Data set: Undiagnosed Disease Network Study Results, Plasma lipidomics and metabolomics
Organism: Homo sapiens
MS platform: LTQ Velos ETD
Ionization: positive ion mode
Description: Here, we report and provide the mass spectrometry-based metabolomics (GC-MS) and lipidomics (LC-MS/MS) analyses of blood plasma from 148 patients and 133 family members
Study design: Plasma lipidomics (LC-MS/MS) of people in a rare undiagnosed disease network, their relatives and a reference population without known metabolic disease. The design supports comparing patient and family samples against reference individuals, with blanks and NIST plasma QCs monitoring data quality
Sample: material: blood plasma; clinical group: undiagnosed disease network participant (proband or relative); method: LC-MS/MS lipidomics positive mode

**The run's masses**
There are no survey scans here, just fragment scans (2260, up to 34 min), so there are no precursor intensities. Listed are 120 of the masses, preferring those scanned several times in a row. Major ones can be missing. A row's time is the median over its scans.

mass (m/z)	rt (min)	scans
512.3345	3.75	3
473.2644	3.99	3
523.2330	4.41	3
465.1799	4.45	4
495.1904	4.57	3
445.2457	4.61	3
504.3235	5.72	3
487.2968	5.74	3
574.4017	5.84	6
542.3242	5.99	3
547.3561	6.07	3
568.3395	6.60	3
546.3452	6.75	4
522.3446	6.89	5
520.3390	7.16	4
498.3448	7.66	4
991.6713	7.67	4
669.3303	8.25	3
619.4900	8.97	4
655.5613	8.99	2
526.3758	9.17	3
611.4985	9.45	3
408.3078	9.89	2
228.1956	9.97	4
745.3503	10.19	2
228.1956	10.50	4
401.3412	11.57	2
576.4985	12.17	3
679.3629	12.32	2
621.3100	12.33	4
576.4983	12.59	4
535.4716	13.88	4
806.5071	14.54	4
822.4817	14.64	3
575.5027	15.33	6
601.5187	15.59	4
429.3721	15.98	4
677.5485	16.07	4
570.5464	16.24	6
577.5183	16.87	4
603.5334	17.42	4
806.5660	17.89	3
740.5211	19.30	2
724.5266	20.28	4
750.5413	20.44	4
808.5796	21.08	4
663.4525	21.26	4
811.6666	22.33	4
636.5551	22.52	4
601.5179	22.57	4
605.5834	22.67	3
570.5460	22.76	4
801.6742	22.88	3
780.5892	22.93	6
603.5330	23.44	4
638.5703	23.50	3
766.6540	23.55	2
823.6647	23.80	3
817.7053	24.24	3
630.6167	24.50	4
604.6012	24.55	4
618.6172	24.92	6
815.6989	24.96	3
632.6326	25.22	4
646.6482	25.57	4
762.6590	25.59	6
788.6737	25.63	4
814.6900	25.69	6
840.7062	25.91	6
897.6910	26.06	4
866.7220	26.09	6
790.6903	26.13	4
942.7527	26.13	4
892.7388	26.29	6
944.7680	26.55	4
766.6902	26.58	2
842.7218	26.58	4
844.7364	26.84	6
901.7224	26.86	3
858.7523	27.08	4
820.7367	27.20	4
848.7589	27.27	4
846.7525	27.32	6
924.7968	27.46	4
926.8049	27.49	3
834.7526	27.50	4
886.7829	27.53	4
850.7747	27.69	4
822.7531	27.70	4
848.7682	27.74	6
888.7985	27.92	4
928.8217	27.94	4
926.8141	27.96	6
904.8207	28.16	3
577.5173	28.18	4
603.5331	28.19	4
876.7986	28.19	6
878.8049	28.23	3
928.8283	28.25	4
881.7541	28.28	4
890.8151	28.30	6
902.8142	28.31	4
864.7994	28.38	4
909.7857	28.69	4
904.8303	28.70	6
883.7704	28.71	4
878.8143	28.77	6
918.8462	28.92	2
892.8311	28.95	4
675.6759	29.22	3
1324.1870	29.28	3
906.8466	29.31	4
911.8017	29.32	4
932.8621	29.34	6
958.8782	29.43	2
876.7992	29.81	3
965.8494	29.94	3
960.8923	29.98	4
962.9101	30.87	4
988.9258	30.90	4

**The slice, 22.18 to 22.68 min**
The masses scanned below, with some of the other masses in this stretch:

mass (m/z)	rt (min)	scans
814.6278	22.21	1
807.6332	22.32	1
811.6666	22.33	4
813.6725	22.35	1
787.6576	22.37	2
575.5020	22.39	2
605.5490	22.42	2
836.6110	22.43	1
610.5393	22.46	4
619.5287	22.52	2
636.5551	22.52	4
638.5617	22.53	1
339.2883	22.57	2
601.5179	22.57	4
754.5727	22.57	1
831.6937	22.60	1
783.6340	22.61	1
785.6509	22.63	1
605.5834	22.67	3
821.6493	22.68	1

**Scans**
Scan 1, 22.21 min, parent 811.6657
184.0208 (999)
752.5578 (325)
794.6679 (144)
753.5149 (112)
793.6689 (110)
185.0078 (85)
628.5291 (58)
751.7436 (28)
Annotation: Ion formula probably C47H92N2O6P+. This scan alone may not settle the call. Some main peaks are unassigned, so the spectrum may be mixed.

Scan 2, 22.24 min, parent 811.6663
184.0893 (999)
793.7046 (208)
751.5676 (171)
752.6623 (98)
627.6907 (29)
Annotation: Likely the lipid SM 42:3;O2 (C47H91N2O6P, [M+H]+). This scan alone may not settle the call. Estimated probability 0.85.

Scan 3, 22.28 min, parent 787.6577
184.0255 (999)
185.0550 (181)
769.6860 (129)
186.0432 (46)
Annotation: Ion formula probably C45H90N2O6P+. The selected precursor is its M+2 isotope peak.

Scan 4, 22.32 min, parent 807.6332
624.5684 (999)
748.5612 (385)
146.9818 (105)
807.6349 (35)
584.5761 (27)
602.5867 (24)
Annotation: A weak lead: SM 40:2;O2, C45H89N2O6P, [M+Na]+. Estimated probability 0.51.
Fragment ions: 807.6349 C45H89N2NaO6P+ (precursor); 748.5612 C42H80NNaO6P+ (C3H9N lost); 146.9818 C2H5NaO4P+

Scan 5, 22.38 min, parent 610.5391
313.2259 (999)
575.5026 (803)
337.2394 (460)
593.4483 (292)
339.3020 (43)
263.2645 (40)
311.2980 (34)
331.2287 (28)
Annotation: Ion formula probably C37H72NO5+. Estimated probability 0.80. Likely class: Glycerolipids.
Fragment ions: 575.5026 C37H67O4+ (H2O + NH3 lost)

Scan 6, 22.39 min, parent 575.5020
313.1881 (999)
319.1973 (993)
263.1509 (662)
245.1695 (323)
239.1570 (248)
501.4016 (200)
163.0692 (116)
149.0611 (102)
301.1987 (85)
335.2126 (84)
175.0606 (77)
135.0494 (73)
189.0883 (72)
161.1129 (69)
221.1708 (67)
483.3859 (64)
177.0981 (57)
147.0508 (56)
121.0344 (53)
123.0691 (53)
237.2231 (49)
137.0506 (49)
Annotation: Ion formula C37H67O4+; adduct and structure open. This scan alone may not settle the call. Some main peaks are unassigned, so the spectrum may be mixed.

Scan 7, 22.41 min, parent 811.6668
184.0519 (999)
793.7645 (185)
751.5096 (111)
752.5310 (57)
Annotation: A weak lead: SM 42:3;O2, C47H91N2O6P, [M+H]+. Estimated probability 0.53.

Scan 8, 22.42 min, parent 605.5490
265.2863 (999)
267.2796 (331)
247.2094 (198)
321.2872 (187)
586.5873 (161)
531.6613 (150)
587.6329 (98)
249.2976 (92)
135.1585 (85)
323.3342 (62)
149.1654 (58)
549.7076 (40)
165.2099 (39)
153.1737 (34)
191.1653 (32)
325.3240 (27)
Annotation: Ion formula C39H73O4+; adduct and structure open. This scan alone may not settle the call.

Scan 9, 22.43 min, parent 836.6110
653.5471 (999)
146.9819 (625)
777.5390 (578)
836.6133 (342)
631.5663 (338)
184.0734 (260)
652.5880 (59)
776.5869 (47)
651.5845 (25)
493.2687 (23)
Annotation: Likely the lipid PC 38:2 (C46H88NO8P, [M+Na]+). Another ion of the same compound would help confirm this. Estimated probability 0.83.
Fragment ions: 836.6133 C46H88NNaO8P+ (precursor); 777.5390 C43H79NaO8P+ (C3H9N lost); 652.5880 C40H78NO5+; 631.5663 C41H75O4+; 146.9819 C2H5NaO4P+

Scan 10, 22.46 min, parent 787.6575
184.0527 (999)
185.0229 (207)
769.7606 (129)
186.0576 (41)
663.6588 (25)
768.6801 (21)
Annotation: A weak lead: SM 40:2;O2, C45H89N2O6P, [M+H]+. The selected precursor is its M+2 isotope peak. Estimated probability 0.55.

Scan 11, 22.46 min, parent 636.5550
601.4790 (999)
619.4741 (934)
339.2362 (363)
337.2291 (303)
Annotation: Ion formula probably C39H74NO5+. This scan alone may not settle the call. Some main peaks are unassigned, so the spectrum may be mixed.

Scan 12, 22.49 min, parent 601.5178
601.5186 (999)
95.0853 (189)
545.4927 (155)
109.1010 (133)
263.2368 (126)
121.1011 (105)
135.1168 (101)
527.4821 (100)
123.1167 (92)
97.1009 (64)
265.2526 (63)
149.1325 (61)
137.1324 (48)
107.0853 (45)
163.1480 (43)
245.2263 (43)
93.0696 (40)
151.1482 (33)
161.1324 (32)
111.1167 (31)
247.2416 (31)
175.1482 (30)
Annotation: Ion formula probably C39H69O4+. Estimated probability 0.85.
Fragment ions: 601.5186 C39H69O4+ (precursor); 545.4927 C36H65O3+ (C3H4O lost); 527.4821 C36H63O2+ (C3H6O2 lost); 265.2526 C18H33O+; 263.2368 C18H31O+; 247.2416 C18H31+; 245.2263 C18H29+; 175.1482 C13H19+; 163.1480 C12H19+; 161.1324 C12H17+; 151.1482 C11H19+; 149.1325 C11H17+; 137.1324 C10H17+; 135.1168 C10H15+; 123.1167 C9H15+; 121.1011 C9H13+; 111.1167 C8H15+; 109.1010 C8H13+; 107.0853 C8H11+; 97.1009 C7H13+; 95.0853 C7H11+; 93.0696 C7H9+

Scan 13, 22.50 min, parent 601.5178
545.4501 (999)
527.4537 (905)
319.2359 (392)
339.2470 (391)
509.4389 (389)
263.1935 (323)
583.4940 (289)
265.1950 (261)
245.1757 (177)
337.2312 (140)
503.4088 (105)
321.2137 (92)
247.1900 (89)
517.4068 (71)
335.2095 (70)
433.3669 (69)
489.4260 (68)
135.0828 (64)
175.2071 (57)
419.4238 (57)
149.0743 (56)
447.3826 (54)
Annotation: Ion formula probably C39H69O4+. This scan alone may not settle the call. Some main peaks are unassigned, so the spectrum may be mixed.

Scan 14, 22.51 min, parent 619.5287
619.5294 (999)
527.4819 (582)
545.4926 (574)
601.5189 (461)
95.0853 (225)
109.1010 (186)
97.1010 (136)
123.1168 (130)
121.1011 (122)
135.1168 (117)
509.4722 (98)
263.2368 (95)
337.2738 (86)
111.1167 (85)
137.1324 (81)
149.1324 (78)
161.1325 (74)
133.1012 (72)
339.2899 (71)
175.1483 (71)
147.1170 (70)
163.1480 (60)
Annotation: Ion formula probably C39H71O5+.
Fragment ions: 619.5294 C39H71O5+ (precursor); 601.5189 C39H69O4+ (H2O lost); 545.4926 C36H65O3+ (C3H6O2 lost); 527.4819 C36H63O2+ (C3H8O3 lost); 509.4722 C36H61O+; 339.2899 C21H39O3+; 337.2738 C21H37O3+; 263.2368 C18H31O+; 175.1483 C13H19+; 163.1480 C12H19+; 161.1325 C12H17+; 149.1324 C11H17+; 147.1170 C11H15+; 137.1324 C10H17+; 135.1168 C10H15+; 133.1012 C10H13+; 123.1168 C9H15+; 121.1011 C9H13+; 111.1167 C8H15+; 109.1010 C8H13+; 97.1010 C7H13+; 95.0853 C7H11+

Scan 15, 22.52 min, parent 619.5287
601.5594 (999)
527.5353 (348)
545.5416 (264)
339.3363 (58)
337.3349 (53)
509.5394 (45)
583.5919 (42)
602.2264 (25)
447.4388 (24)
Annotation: Reads as inorganic or metal-containing ion. Estimated probability 0.80.

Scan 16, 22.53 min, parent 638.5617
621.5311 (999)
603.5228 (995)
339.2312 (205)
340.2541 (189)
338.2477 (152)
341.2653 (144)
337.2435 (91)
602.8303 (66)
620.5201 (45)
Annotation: Ion formula probably C39H74NO5+. The selected precursor is its M+2 isotope peak. Estimated probability 0.63.

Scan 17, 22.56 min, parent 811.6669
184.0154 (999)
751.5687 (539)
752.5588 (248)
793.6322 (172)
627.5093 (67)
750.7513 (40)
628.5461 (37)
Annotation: Likely the lipid SM 42:3;O2 (C47H91N2O6P, [M+H]+). This scan alone may not settle the call. Estimated probability 0.76.
Fragment ions: 793.6322 C47H88NO6P+•; 627.5093 C37H72O5P+; 184.0154 C7H7NO3P+

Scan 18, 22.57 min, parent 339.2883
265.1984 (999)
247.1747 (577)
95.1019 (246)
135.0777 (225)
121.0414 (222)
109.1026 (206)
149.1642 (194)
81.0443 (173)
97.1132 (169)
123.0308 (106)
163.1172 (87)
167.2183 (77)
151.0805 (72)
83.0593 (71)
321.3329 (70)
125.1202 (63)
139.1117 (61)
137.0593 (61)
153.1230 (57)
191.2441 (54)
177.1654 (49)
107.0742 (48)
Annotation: Ion formula C21H39O3+; adduct and structure open. This scan alone may not settle the call. Some main peaks are unassigned, so the spectrum may be mixed.

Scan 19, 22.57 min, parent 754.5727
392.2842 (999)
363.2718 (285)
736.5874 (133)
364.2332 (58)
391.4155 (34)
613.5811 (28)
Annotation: Ion formula C43H81NO7P+; adduct and structure open. Estimated probability 0.96. Likely class: Glycerophospholipids. This scan alone may not settle the call.

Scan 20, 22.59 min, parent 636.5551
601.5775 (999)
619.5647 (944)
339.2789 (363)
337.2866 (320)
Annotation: Ion formula probably C39H74NO5+. This scan alone may not settle the call. Some main peaks are unassigned, so the spectrum may be mixed.

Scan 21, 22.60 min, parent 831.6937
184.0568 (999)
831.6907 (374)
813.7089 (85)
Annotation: Ion formula probably C47H96N2O7P+. This scan alone may not settle the call.

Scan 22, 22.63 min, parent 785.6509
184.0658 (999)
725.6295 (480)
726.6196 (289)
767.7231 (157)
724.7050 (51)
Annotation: Ion formula probably C45H90N2O6P+. This scan alone may not settle the call.

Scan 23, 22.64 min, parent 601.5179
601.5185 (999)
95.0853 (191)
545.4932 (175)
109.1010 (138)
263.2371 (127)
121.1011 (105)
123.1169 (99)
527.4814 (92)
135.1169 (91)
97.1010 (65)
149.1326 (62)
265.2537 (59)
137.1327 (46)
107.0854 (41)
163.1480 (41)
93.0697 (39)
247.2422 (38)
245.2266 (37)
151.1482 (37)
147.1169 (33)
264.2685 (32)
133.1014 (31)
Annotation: Ion formula probably C39H69O4+. Estimated probability 0.85.
Fragment ions: 601.5185 C39H69O4+ (precursor); 545.4932 C36H65O3+ (C3H4O lost); 527.4814 C36H63O2+ (C3H6O2 lost); 265.2537 C18H33O+; 263.2371 C18H31O+; 247.2422 C18H31+; 245.2266 C18H29+; 163.1480 C12H19+; 151.1482 C11H19+; 149.1326 C11H17+; 147.1169 C11H15+; 137.1327 C10H17+; 135.1169 C10H15+; 133.1014 C10H13+; 123.1169 C9H15+; 121.1011 C9H13+; 109.1010 C8H13+; 107.0854 C8H11+; 97.1010 C7H13+; 95.0853 C7H11+; 93.0697 C7H9+

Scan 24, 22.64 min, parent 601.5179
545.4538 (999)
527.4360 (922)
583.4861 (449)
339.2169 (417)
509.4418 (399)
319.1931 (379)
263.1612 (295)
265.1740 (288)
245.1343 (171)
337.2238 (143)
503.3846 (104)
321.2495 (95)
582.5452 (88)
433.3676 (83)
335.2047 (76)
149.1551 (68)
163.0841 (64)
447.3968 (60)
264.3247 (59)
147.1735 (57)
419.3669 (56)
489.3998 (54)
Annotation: Ion formula probably C39H69O4+.

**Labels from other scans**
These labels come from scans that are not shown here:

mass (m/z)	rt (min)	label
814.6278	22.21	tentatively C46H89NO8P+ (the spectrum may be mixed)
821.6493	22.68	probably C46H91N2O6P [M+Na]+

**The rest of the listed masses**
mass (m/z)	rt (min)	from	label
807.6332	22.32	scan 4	tentatively SM 40:2;O2, C45H89N2O6P [M+Na]+
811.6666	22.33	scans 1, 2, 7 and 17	likely SM 42:3;O2, C47H91N2O6P [M+H]+
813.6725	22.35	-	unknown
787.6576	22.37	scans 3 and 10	perhaps an isotope peak of C45H90N2O6P+
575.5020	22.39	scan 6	probably C37H67O4+ (the spectrum may be mixed)
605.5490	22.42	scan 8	probably C39H73O4+
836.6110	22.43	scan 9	likely PC 38:2, C46H88NO8P [M+Na]+
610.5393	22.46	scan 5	tentatively C37H72NO5+
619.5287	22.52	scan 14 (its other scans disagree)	tentatively C39H71O5+
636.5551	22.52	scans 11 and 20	tentatively C39H74NO5+ (the spectrum may be mixed)
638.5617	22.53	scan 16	perhaps an isotope peak of C39H74NO5+
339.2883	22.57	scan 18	probably C21H39O3+ (the spectrum may be mixed)
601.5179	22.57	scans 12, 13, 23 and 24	tentatively C39H69O4+
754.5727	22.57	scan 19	probably C43H81NO7P+
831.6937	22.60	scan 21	tentatively C47H96N2O7P+
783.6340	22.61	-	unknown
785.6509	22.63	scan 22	tentatively C45H90N2O6P+
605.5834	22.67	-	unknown